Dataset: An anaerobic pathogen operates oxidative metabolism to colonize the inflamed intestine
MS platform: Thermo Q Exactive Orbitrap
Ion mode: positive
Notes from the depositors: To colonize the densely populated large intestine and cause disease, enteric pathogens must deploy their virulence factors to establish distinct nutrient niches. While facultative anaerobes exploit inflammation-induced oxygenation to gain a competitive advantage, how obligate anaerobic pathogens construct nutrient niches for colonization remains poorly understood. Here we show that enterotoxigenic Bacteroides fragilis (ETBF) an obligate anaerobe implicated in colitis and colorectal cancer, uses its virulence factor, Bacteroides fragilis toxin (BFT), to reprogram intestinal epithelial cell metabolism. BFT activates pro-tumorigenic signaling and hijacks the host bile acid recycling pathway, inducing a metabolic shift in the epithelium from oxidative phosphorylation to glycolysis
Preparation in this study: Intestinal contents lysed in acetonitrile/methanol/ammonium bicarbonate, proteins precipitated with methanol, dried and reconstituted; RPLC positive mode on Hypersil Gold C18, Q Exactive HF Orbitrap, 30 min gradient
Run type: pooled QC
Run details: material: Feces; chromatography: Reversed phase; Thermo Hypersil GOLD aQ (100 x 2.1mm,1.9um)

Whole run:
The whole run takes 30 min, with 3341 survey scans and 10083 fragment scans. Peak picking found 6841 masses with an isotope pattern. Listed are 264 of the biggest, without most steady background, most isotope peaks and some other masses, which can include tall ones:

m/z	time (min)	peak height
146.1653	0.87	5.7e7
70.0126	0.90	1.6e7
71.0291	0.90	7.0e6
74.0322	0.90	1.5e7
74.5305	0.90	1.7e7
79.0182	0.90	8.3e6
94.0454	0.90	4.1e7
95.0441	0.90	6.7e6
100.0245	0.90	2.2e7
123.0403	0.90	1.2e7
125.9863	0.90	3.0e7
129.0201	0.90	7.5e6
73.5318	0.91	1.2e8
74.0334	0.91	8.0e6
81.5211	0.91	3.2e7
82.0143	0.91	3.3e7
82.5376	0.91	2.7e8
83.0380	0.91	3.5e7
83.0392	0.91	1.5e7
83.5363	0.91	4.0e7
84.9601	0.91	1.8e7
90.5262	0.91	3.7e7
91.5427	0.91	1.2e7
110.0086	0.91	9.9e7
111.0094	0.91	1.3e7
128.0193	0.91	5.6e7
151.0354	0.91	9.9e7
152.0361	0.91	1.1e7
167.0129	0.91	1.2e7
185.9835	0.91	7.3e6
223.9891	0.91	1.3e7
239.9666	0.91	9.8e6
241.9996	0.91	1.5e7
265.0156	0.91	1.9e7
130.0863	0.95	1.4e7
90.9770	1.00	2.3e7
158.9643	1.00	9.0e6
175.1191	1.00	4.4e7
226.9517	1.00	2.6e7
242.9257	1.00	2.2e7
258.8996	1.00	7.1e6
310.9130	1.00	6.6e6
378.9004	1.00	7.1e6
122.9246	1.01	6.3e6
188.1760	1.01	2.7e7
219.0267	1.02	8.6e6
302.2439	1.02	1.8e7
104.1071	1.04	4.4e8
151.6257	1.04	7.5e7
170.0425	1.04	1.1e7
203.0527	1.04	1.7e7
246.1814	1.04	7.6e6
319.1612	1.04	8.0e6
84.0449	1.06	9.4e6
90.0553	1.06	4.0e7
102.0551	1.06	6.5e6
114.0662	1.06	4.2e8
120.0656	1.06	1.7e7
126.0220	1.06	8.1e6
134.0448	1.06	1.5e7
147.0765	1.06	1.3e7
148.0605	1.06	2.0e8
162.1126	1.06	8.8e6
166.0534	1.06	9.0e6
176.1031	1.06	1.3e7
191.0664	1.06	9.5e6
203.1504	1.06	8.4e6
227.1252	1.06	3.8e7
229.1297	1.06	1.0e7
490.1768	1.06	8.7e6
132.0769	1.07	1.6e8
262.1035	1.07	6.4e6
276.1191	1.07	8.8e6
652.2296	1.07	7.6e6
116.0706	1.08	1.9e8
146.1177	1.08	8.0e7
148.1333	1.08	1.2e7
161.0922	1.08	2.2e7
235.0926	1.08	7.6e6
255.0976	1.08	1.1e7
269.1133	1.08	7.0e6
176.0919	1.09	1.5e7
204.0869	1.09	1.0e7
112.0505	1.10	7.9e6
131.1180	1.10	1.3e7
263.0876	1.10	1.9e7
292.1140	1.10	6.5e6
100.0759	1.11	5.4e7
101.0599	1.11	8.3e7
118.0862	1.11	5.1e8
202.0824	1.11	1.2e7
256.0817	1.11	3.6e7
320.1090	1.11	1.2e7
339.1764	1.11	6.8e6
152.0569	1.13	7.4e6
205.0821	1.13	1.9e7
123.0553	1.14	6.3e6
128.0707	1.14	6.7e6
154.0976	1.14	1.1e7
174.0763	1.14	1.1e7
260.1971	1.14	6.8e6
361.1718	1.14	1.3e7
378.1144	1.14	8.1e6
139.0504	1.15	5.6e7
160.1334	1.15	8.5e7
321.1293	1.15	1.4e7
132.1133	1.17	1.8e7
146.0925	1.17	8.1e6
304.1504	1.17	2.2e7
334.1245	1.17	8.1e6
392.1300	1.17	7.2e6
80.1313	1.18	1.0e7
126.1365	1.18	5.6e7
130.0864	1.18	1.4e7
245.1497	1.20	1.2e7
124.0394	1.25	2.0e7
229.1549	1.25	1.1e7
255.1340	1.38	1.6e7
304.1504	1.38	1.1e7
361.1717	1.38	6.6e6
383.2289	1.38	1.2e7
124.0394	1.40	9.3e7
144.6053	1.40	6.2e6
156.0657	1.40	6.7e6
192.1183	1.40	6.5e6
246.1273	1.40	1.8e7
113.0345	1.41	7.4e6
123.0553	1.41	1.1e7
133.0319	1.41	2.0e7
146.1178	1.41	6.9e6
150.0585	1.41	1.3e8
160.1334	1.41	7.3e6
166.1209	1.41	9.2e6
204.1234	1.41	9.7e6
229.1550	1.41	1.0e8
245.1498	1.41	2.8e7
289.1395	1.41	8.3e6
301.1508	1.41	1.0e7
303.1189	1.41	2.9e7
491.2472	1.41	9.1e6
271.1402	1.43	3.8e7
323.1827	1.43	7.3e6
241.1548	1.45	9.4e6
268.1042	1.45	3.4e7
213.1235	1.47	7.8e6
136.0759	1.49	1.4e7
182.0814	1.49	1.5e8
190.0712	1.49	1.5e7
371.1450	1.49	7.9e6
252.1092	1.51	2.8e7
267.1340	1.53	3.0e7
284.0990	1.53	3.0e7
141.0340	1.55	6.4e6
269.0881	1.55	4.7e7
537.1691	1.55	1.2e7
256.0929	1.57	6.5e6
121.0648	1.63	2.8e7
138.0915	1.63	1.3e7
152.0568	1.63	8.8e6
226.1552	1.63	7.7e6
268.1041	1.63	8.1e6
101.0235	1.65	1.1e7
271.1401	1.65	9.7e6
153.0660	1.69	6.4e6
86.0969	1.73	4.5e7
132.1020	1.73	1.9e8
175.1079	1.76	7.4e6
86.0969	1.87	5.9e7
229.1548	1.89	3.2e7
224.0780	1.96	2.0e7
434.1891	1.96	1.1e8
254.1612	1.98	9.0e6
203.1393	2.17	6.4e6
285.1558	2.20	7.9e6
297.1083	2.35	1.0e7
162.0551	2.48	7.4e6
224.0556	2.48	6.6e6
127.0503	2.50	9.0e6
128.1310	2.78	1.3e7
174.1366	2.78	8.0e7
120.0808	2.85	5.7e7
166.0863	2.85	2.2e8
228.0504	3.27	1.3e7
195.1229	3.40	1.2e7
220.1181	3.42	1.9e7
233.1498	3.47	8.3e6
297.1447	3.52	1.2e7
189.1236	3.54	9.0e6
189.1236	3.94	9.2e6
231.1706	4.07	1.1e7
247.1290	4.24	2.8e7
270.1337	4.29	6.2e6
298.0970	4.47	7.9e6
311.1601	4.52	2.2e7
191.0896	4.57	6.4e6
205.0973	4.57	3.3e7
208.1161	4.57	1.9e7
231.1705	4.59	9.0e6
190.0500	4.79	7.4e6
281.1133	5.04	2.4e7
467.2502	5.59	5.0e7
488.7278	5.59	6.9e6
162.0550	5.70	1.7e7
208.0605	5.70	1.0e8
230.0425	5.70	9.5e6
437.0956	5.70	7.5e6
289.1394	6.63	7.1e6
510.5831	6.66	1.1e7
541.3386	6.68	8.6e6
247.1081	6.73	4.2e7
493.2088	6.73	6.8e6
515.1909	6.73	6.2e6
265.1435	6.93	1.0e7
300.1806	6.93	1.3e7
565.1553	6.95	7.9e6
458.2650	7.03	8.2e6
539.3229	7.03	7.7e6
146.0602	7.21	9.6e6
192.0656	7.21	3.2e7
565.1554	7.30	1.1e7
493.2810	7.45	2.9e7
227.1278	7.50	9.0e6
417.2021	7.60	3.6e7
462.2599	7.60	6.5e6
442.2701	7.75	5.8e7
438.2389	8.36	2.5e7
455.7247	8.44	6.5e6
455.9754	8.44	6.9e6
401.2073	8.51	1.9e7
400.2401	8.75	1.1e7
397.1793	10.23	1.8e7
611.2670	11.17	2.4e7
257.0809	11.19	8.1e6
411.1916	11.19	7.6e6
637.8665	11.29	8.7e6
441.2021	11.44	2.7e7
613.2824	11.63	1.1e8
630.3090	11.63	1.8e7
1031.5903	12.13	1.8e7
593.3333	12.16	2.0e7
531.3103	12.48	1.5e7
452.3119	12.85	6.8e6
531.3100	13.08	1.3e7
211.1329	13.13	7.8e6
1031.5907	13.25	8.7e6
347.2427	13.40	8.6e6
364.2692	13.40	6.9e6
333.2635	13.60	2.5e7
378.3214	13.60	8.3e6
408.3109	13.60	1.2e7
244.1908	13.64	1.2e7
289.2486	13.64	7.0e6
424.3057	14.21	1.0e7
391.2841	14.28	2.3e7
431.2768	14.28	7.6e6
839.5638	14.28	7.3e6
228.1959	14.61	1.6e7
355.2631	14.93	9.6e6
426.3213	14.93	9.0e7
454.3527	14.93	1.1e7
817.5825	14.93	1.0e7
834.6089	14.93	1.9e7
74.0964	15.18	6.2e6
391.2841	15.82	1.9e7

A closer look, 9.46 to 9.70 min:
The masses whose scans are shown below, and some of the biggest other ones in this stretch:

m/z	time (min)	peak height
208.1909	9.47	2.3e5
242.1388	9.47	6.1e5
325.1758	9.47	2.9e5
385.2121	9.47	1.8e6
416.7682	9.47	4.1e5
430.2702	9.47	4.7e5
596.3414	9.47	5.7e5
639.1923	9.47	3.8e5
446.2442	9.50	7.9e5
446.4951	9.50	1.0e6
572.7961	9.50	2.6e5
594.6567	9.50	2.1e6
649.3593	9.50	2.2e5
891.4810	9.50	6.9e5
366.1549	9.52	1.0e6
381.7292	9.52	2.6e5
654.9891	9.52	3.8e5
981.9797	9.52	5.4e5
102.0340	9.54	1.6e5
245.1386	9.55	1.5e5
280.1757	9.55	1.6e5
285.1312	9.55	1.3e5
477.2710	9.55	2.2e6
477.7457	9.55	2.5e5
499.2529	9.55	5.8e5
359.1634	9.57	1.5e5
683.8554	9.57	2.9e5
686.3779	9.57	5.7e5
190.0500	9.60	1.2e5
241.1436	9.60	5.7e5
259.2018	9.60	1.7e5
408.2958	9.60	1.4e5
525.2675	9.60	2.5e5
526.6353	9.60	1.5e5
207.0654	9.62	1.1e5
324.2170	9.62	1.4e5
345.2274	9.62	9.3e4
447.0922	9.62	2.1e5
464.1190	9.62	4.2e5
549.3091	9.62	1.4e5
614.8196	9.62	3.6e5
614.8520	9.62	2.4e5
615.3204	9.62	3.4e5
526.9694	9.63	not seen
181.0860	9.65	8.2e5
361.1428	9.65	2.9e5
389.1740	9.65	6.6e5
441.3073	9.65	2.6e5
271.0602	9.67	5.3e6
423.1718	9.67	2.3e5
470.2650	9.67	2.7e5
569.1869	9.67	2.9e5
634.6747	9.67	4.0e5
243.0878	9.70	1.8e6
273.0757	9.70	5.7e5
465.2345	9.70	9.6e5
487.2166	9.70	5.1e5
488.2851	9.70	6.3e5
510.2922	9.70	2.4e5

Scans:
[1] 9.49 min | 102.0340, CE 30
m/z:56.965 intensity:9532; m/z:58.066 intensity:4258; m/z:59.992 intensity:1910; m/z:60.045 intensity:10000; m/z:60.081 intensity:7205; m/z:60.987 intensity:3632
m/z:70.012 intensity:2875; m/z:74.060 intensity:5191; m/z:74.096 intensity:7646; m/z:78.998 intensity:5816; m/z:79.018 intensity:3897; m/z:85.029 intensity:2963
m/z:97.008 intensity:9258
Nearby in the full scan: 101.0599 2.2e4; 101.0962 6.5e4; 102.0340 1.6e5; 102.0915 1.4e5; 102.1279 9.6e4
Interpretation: Formula: undetermined. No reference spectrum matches. The spectrum may be mixed.

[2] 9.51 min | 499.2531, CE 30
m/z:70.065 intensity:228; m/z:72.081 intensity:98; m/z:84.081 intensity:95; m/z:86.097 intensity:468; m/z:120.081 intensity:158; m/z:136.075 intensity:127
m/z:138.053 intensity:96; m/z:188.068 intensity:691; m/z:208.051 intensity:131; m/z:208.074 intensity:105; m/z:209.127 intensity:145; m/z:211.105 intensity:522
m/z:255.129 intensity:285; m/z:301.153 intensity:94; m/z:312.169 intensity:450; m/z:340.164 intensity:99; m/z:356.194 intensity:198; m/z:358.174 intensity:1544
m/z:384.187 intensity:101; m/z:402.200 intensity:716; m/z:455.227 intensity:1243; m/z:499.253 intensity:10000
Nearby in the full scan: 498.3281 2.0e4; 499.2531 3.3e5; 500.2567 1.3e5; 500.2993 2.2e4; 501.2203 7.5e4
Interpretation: Likely formula C24H36N4O6 ([M+Na]+, ion C24H36N4NaO6+).
Assigned peaks:
- 499.253: precursor
- 455.227: C22H32N4NaO5+ loss of C2H4O
- 402.200: C19H29N3NaO5+ loss of C5H7NO
- 358.174: C17H25N3NaO4+
- 356.194: C18H27N3NaO3+
- 340.164: C17H23N3NaO3+
- 312.169: C16H23N3NaO2+
- 301.153: C15H22N2NaO3+
- 211.105: C8H16N2NaO3+
- 209.127: C9H18N2NaO2+
- 208.074: C12H11NNaO+
- 188.068: C9H11NNaO2+
- 138.053: C5H9NNaO2+
- 136.075: C8H10NO+
- 120.081: C8H10N+
- 86.097: C5H12N+
- 84.081: C5H10N+
- 72.081: C4H10N+
- 70.065: C4H8N+
Chance of each structure for C24H36N4O6 [M+Na]+:
- 10% CCC(C)C(N)C(=O)NC(C(=O)NC(Cc1ccccc1)C(=O)N1CCCC1C(=O)O)C(C)O (in silico)
- 4% CCC(C)C(NC(=O)C(N)C(C)O)C(=O)NC(Cc1ccccc1)C(=O)N1CCCC1C(=O)O (in silico)
- 86% none of these

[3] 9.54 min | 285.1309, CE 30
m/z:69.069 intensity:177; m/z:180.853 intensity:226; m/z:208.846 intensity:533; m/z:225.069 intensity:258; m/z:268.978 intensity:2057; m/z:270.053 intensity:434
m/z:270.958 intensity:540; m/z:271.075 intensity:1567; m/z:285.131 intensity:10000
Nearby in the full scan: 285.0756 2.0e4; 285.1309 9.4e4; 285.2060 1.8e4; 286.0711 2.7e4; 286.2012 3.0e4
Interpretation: Ion formula C12H22NaO6+; adduct and structure open. Another ion of the same compound would help confirm this.

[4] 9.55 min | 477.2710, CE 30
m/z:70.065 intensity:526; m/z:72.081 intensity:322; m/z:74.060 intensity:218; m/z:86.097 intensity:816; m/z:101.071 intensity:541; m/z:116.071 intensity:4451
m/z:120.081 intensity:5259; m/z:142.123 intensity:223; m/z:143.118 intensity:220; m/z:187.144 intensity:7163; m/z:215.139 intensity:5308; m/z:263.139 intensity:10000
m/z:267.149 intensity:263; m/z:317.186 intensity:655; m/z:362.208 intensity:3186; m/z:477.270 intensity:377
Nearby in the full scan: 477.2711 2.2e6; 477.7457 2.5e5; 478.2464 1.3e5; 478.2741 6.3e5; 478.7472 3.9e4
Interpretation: Elutes with scan 2, and the two masses fit one molecule, C24H36N4O6, as [M+Na]+ there and [M+H]+ here. That would make the ion C24H37N4O6+.
Assigned peaks:
- 477.270: precursor
- 362.208: C19H28N3O4+
- 317.186: C18H25N2O3+
- 263.139: C14H19N2O3+
- 215.139: C10H19N2O3+
- 187.144: C9H19N2O2+
- 120.081: C8H10N+
- 116.071: C5H10NO2+
- 101.071: C4H9N2O+
- 86.097: C5H12N+
- 70.065: C4H8N+
Chance of each structure for C24H36N4O6 [M+H]+:
- 19% CCC(C)C(NC(=O)C(N)C(C)O)C(=O)NC(Cc1ccccc1)C(=O)N1CCCC1C(=O)O (in silico)
- 3% CC(C)CC(NC(=O)C(N)C(C)O)C(=O)NC(Cc1ccccc1)C(=O)N1CCCC1C(=O)O (in silico)
- 78% none of these

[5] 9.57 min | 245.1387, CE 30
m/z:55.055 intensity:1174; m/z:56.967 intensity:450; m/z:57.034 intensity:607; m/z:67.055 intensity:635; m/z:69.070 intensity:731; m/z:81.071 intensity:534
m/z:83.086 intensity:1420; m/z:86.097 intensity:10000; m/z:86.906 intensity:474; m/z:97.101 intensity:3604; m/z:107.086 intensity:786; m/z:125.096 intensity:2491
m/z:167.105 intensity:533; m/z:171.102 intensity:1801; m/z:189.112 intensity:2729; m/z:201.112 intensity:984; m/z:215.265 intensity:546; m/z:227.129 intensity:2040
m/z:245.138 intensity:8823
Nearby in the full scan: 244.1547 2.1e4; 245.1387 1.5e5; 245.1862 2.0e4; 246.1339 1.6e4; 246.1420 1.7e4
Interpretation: Precursor loses H2O to 227.129, C6H10O5 to 83.086. By mass alone: 171.102 C9H15O3+, 125.096 C8H13O+, 107.086 C8H11+, 97.101 C7H13+, 86.097 C5H12N+, 69.070 C5H9+, 67.055 C5H7+, 57.034 C3H5O+, 55.055 C4H7+. Formula: undetermined. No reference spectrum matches.

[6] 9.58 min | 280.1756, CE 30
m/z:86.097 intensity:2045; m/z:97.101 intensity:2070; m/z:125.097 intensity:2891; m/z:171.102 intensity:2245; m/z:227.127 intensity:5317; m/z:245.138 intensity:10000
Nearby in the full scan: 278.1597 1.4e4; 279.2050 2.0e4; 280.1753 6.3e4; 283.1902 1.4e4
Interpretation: Ion formula C12H26NO6+; adduct and structure open. Likely class: Hydroxy acids and derivatives.
Assigned peaks:
- 245.138: C12H21O5+ loss of H2O + NH3
- 227.127: C12H19O4+ loss of 2 H2O + NH3
- 171.102: C9H15O3+
- 125.097: C8H13O+
- 97.101: C7H13+

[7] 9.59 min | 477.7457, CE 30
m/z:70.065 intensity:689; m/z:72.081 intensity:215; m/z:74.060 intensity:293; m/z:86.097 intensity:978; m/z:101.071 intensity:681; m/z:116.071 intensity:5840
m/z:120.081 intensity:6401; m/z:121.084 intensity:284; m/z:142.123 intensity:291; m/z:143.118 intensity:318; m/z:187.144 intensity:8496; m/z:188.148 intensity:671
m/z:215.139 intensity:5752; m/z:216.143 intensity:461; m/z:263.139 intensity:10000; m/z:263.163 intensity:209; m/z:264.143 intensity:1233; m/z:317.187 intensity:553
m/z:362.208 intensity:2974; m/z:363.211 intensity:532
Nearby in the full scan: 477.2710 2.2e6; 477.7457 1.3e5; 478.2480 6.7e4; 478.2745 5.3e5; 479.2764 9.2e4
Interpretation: By mass alone: 120.081 C8H10N+, 116.071 C5H10NO2+, 101.071 C4H9N2O+, 86.097 C5H12N+, 70.065 C4H8N+. Formula: undetermined. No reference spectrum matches. The spectrum may be mixed.

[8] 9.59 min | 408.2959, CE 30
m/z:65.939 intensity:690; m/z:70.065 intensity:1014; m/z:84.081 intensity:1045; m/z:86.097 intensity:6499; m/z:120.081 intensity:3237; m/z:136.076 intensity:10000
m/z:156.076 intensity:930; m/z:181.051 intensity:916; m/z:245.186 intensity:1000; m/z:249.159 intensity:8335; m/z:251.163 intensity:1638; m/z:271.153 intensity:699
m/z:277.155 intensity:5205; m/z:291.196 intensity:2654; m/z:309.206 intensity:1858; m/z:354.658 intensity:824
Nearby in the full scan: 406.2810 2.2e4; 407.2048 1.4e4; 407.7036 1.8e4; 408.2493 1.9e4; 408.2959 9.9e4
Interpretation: By mass alone: 136.076 C8H10NO+, 120.081 C8H10N+, 86.097 C5H12N+, 84.081 C5H10N+, 70.065 C4H8N+. Formula: undetermined. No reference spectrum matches.

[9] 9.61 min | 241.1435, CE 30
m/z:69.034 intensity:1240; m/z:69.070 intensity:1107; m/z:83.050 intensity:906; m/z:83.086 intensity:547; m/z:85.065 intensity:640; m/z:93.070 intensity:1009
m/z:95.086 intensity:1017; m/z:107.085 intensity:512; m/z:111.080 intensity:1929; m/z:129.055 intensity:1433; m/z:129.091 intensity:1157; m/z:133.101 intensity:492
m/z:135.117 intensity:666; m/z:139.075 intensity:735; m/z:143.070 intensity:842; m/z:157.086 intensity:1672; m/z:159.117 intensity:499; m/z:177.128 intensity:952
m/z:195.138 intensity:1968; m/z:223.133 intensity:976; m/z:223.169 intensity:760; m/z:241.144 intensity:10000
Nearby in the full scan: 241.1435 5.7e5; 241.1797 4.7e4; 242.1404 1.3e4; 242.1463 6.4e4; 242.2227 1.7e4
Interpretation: Likely formula C13H20O4 ([M+H]+, ion C13H21O4+).
Assigned peaks:
- 241.144: precursor
- 223.133: C13H19O3+ loss of H2O
- 195.138: C12H19O2+ loss of CH2O2
- 177.128: C12H17O+ loss of CH2O2 + H2O
- 159.117: C12H15+
- 157.086: C8H13O3+ loss of C5H8O
- 143.070: C7H11O3+ loss of C6H10O
- 139.075: C8H11O2+
- 135.117: C10H15+
- 133.101: C10H13+
- 129.091: C7H13O2+
- 129.055: C6H9O3+
- 111.080: C7H11O+
- 107.085: C8H11+
- 95.086: C7H11+
- 93.070: C7H9+
- 85.065: C5H9O+
- 83.086: C6H11+
- 83.050: C5H7O+
- 69.070: C5H9+
- 69.034: C4H5O+

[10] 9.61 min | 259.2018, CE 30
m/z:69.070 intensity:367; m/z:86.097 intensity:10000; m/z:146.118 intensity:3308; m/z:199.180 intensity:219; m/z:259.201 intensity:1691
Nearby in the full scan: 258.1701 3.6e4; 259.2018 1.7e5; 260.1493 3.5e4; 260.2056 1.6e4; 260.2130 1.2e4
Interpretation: [M+H]+ of C13H26N2O3; a weak lead is Leu-leu-ome, COC(=O)C(CC(C)C)NC(=O)C(N)CC(C)C or something close to it. Likely class: Carboxylic acids and derivatives.
Assigned peaks:
- 259.201: precursor
- 146.118: C7H16NO2+
- 86.097: C5H12N+

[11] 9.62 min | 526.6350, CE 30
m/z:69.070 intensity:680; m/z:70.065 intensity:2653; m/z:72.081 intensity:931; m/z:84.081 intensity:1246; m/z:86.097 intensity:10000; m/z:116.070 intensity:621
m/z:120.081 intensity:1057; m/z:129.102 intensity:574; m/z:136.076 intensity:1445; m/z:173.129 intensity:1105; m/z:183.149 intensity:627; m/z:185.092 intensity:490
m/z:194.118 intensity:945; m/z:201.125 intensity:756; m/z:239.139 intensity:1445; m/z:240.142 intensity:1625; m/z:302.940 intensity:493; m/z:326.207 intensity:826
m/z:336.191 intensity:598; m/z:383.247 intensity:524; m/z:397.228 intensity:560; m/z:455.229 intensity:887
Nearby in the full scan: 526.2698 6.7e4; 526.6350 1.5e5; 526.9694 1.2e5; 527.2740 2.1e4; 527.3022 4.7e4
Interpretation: By mass alone: 173.129 C8H17N2O2+, 136.076 C8H10NO+, 120.081 C8H10N+, 116.070 C5H10NO2+, 86.097 C5H12N+, 84.081 C5H10N+, 72.081 C4H10N+, 70.065 C4H8N+, 69.070 C5H9+. Formula: undetermined. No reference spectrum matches. The spectrum may be mixed.

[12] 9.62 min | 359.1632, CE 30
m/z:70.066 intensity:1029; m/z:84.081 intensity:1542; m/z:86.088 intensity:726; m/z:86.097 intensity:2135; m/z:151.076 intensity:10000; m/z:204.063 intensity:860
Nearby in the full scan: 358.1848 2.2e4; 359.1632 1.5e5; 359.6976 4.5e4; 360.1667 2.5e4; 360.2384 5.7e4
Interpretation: By mass alone: 151.076 C9H11O2+, 70.066 C4H8N+. Formula: undetermined. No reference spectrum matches.

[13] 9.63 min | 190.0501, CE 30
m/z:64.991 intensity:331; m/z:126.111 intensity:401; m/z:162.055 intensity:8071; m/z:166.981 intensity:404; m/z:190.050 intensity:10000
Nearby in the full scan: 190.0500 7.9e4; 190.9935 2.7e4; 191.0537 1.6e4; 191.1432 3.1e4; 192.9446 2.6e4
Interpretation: Likely formula C10H7NO3 ([M+H]+, ion C10H8NO3+).
Assigned peaks:
- 190.050: precursor
- 162.055: C9H8NO2+ loss of CO
Chance of each structure for C10H7NO3 [M+H]+:
- 39% Kynurenic acid, O=C(O)c1cc(=O)c2ccccc2[nH]1
- 7% (8-hydroxyquinolin-2-yl) formate, O=COc1ccc2cccc(O)c2n1
- 4% 4-acetyl-1,3-benzoxazole-2-carbaldehyde, CC(=O)c1cccc2oc(C=O)nc12
- 50% none of these

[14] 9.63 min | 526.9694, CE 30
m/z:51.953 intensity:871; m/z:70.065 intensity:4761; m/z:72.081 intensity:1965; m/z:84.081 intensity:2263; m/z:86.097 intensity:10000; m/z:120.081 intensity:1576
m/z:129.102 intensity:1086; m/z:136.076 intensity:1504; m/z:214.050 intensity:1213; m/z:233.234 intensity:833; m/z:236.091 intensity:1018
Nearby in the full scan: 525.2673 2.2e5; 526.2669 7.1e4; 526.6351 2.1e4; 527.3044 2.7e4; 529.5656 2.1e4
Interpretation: By mass alone: 136.076 C8H10NO+, 129.102 C6H13N2O+, 120.081 C8H10N+, 86.097 C5H12N+, 84.081 C5H10N+, 72.081 C4H10N+, 70.065 C4H8N+. Formula: undetermined. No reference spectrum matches.

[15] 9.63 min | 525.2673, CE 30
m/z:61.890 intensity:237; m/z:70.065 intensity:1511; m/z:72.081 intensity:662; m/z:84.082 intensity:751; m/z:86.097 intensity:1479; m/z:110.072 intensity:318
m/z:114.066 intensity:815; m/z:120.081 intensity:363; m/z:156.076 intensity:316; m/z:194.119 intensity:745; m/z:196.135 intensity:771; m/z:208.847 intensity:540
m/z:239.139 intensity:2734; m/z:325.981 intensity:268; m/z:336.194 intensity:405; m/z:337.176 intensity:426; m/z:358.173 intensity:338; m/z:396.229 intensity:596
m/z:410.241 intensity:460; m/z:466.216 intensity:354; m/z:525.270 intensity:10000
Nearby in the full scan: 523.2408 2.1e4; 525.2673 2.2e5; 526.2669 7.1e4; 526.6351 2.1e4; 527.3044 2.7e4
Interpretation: By mass alone: 120.081 C8H10N+, 114.066 C4H8N3O+, 110.072 C5H8N3+, 86.097 C5H12N+, 72.081 C4H10N+, 70.065 C4H8N+. Formula: undetermined. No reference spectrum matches.

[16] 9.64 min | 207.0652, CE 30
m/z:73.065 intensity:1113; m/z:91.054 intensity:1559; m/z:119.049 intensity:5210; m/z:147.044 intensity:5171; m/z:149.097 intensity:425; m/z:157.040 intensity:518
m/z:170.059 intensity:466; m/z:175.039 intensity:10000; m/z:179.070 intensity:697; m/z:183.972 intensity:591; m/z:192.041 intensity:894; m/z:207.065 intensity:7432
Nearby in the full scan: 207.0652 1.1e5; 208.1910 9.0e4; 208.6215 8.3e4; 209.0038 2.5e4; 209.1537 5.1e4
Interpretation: Ion formula C11H11O4+; adduct and structure open. Likely class: Cinnamic acids and derivatives.
Assigned peaks:
- 207.065: precursor
- 179.070: C10H11O3+ loss of CO
- 175.039: C10H7O3+ loss of CH4O
- 147.044: C9H7O2+ loss of C2H4O2
- 119.049: C8H7O+ loss of C3H4O3
- 91.054: C7H7+

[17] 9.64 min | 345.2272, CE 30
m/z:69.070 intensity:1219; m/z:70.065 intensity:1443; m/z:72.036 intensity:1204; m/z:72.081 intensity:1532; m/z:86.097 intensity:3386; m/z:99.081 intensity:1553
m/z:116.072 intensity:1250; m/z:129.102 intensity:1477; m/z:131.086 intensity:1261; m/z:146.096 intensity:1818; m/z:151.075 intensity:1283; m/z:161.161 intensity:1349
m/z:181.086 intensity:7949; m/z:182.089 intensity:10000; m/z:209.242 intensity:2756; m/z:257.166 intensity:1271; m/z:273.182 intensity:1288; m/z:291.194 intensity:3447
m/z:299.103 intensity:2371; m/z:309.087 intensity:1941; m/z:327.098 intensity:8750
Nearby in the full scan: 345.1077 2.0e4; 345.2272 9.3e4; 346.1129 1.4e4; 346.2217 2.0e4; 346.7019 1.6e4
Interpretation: By mass alone: 146.096 C10H12N+, 131.086 C10H11+, 99.081 C6H11O+, 86.097 C5H12N+, 72.081 C4H10N+, 70.065 C4H8N+, 69.070 C5H9+. Formula: undetermined. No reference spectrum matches.

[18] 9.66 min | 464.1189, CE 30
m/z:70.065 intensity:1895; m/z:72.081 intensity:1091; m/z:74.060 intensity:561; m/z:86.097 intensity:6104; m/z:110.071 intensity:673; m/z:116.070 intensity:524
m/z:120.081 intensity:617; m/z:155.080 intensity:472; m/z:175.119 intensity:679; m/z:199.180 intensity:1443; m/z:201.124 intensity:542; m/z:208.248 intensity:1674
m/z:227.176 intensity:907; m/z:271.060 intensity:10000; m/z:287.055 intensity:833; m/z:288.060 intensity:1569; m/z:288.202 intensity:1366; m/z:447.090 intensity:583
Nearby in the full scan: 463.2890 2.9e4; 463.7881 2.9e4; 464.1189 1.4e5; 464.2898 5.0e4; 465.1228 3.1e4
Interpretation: Ion formula C21H22NO11+; adduct and structure open.
Assigned peaks:
- 287.055: C15H11O6+
- 271.060: C15H11O5+

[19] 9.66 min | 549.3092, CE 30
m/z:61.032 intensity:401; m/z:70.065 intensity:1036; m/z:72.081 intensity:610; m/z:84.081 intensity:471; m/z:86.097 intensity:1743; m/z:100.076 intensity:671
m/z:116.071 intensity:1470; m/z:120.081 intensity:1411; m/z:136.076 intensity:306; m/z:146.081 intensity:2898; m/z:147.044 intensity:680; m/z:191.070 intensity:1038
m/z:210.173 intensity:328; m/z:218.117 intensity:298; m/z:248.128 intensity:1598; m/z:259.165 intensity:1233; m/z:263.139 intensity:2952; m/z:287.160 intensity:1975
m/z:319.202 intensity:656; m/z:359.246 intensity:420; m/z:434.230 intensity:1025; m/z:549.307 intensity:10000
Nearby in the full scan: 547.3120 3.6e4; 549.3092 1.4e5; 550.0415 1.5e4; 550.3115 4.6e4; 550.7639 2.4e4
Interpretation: By mass alone: 146.081 C6H12NO3+, 136.076 C8H10NO+, 120.081 C8H10N+, 116.071 C5H10NO2+, 100.076 C5H10NO+, 86.097 C5H12N+, 84.081 C5H10N+, 72.081 C4H10N+, 70.065 C4H8N+. Formula: undetermined. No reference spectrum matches.

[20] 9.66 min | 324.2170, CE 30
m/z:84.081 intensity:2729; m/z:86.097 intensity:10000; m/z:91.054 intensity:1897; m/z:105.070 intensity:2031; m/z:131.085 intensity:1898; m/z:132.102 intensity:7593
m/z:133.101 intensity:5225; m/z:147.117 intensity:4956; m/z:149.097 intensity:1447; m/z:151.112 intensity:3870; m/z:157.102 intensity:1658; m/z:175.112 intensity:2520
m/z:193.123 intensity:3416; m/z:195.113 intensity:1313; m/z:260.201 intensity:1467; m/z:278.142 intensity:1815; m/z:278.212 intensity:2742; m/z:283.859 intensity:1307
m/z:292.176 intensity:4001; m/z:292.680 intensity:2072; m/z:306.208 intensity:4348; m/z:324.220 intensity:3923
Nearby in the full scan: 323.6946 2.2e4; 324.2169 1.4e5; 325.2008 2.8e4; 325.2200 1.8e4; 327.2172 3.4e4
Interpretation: [M+H]+ of C18H29NO4; a weak lead is JA-L-Ile, CCC=CCC1C(=O)CCC1CC(=O)NC(C(=O)O)C(C)CC or something close to it. Likely class: Carboxylic acids and derivatives.
Assigned peaks:
- 324.220: precursor
- 278.212: C17H28NO2+ loss of CH2O2
- 260.201: C17H26NO+ loss of CH2O2 + H2O
- 193.123: C12H17O2+
- 175.112: C12H15O+
- 157.102: C12H13+
- 151.112: C10H15O+
- 149.097: C10H13O+
- 147.117: C11H15+
- 133.101: C10H13+
- 132.102: C6H14NO2+
- 131.085: C10H11+
- 105.070: C8H9+
- 91.054: C7H7+
- 86.097: C5H12N+
- 84.081: C5H10N+

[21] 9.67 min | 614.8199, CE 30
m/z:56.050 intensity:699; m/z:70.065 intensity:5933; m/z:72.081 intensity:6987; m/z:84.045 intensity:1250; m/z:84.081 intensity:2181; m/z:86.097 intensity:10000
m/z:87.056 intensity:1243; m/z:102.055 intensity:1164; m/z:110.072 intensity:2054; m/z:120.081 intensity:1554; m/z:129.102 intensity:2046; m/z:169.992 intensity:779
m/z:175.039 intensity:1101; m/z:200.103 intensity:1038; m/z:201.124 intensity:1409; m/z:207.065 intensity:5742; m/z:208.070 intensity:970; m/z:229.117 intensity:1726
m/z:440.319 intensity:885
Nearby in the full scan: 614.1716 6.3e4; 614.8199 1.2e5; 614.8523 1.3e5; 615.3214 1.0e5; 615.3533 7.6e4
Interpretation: By mass alone: 129.102 C6H13N2O+, 120.081 C8H10N+, 110.072 C5H8N3+, 102.055 C4H8NO2+, 87.056 C3H7N2O+, 86.097 C5H12N+, 84.081 C5H10N+, 84.045 C4H6NO+, 72.081 C4H10N+, 70.065 C4H8N+, 56.050 C3H6N+. Formula: undetermined. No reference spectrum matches. The spectrum may be mixed.

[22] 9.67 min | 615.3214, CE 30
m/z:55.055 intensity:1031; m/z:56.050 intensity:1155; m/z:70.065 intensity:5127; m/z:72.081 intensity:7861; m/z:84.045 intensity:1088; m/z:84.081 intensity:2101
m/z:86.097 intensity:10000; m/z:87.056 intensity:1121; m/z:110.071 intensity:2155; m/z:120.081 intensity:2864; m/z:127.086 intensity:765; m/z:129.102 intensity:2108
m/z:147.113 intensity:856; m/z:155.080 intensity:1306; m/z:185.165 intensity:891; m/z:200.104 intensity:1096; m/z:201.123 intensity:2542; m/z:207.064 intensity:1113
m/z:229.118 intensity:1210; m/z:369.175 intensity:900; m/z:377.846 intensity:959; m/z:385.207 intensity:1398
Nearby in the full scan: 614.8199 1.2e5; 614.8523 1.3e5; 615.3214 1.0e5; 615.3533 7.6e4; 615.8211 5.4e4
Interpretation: By mass alone: 147.113 C6H15N2O2+, 129.102 C6H13N2O+, 127.086 C6H11N2O+, 120.081 C8H10N+, 110.071 C5H8N3+, 87.056 C3H7N2O+, 86.097 C5H12N+, 84.081 C5H10N+, 72.081 C4H10N+, 70.065 C4H8N+, 56.050 C3H6N+, 55.055 C4H7+. Formula: undetermined. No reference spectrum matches. The spectrum may be mixed.

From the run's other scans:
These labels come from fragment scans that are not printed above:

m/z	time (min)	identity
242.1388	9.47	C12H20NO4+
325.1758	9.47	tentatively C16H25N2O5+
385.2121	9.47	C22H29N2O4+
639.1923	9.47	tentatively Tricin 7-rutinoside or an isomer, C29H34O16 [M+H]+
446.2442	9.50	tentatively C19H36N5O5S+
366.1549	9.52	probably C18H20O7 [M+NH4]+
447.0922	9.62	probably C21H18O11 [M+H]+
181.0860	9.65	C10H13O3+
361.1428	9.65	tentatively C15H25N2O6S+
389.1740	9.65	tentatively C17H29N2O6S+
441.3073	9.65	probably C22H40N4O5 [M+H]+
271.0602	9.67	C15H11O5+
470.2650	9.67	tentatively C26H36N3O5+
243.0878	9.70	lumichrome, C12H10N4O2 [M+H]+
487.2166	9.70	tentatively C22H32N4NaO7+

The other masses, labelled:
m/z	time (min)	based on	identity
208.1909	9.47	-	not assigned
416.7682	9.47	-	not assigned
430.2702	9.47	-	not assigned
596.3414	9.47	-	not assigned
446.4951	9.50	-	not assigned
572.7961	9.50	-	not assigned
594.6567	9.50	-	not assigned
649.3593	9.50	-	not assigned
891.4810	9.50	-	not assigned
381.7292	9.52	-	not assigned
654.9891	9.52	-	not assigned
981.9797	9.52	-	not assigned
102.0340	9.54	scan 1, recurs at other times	not assigned (perhaps background, or a peak's tail)
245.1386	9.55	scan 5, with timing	probably [M+H-H2O]+ of the molecule that gives 280.1757 (C12H22O6)
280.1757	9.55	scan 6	C12H26NO6+, which with 285.1312 and 245.1386 fits [M+NH4]+ of C12H22O6
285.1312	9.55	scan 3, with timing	probably [M+Na]+ of the molecule that gives 280.1757 (C12H22O6)
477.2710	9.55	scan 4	probably C24H36N4O6 [M+H]+
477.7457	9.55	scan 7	not assigned
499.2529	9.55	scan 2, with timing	probably [M+Na]+ of the molecule that gives 477.2710 (C24H36N4O6)
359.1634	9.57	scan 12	not assigned
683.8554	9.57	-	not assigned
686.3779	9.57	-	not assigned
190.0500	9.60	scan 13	probably C10H7NO3 [M+H]+
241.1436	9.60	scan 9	probably C13H20O4 [M+H]+
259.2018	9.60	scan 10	tentatively Leu-leu-ome or an isomer, C13H26N2O3 [M+H]+
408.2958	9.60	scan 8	not assigned
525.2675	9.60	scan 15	not assigned
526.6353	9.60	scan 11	not assigned
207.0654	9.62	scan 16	C11H11O4+
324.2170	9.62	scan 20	tentatively JA-L-Ile or an isomer, C18H29NO4 [M+H]+
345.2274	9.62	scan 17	not assigned
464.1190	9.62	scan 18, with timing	probably [M+NH4]+ of the molecule that gives 447.0922 (C21H18O11)
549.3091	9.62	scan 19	not assigned
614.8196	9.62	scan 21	not assigned
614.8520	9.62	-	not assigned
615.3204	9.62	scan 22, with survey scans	probably an isotope peak of 614.8196
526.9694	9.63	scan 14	not assigned
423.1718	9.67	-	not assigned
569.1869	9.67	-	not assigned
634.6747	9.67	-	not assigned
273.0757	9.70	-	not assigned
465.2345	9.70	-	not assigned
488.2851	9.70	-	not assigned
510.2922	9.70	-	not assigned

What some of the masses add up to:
- At 9.55 min, 2 masses probably come from one molecule, C24H36N4O6: 477.2710 [M+H]+ and 499.2529 [M+Na]+.
- At 9.55 min, 3 masses probably come from one molecule, C12H22O6: 280.1757 [M+NH4]+, 285.1312 [M+Na]+ and 245.1386 [M+H-H2O]+.
- At 9.62 min, 2 masses probably come from one molecule, C21H18O11: 447.0922 [M+H]+ and 464.1190 [M+NH4]+.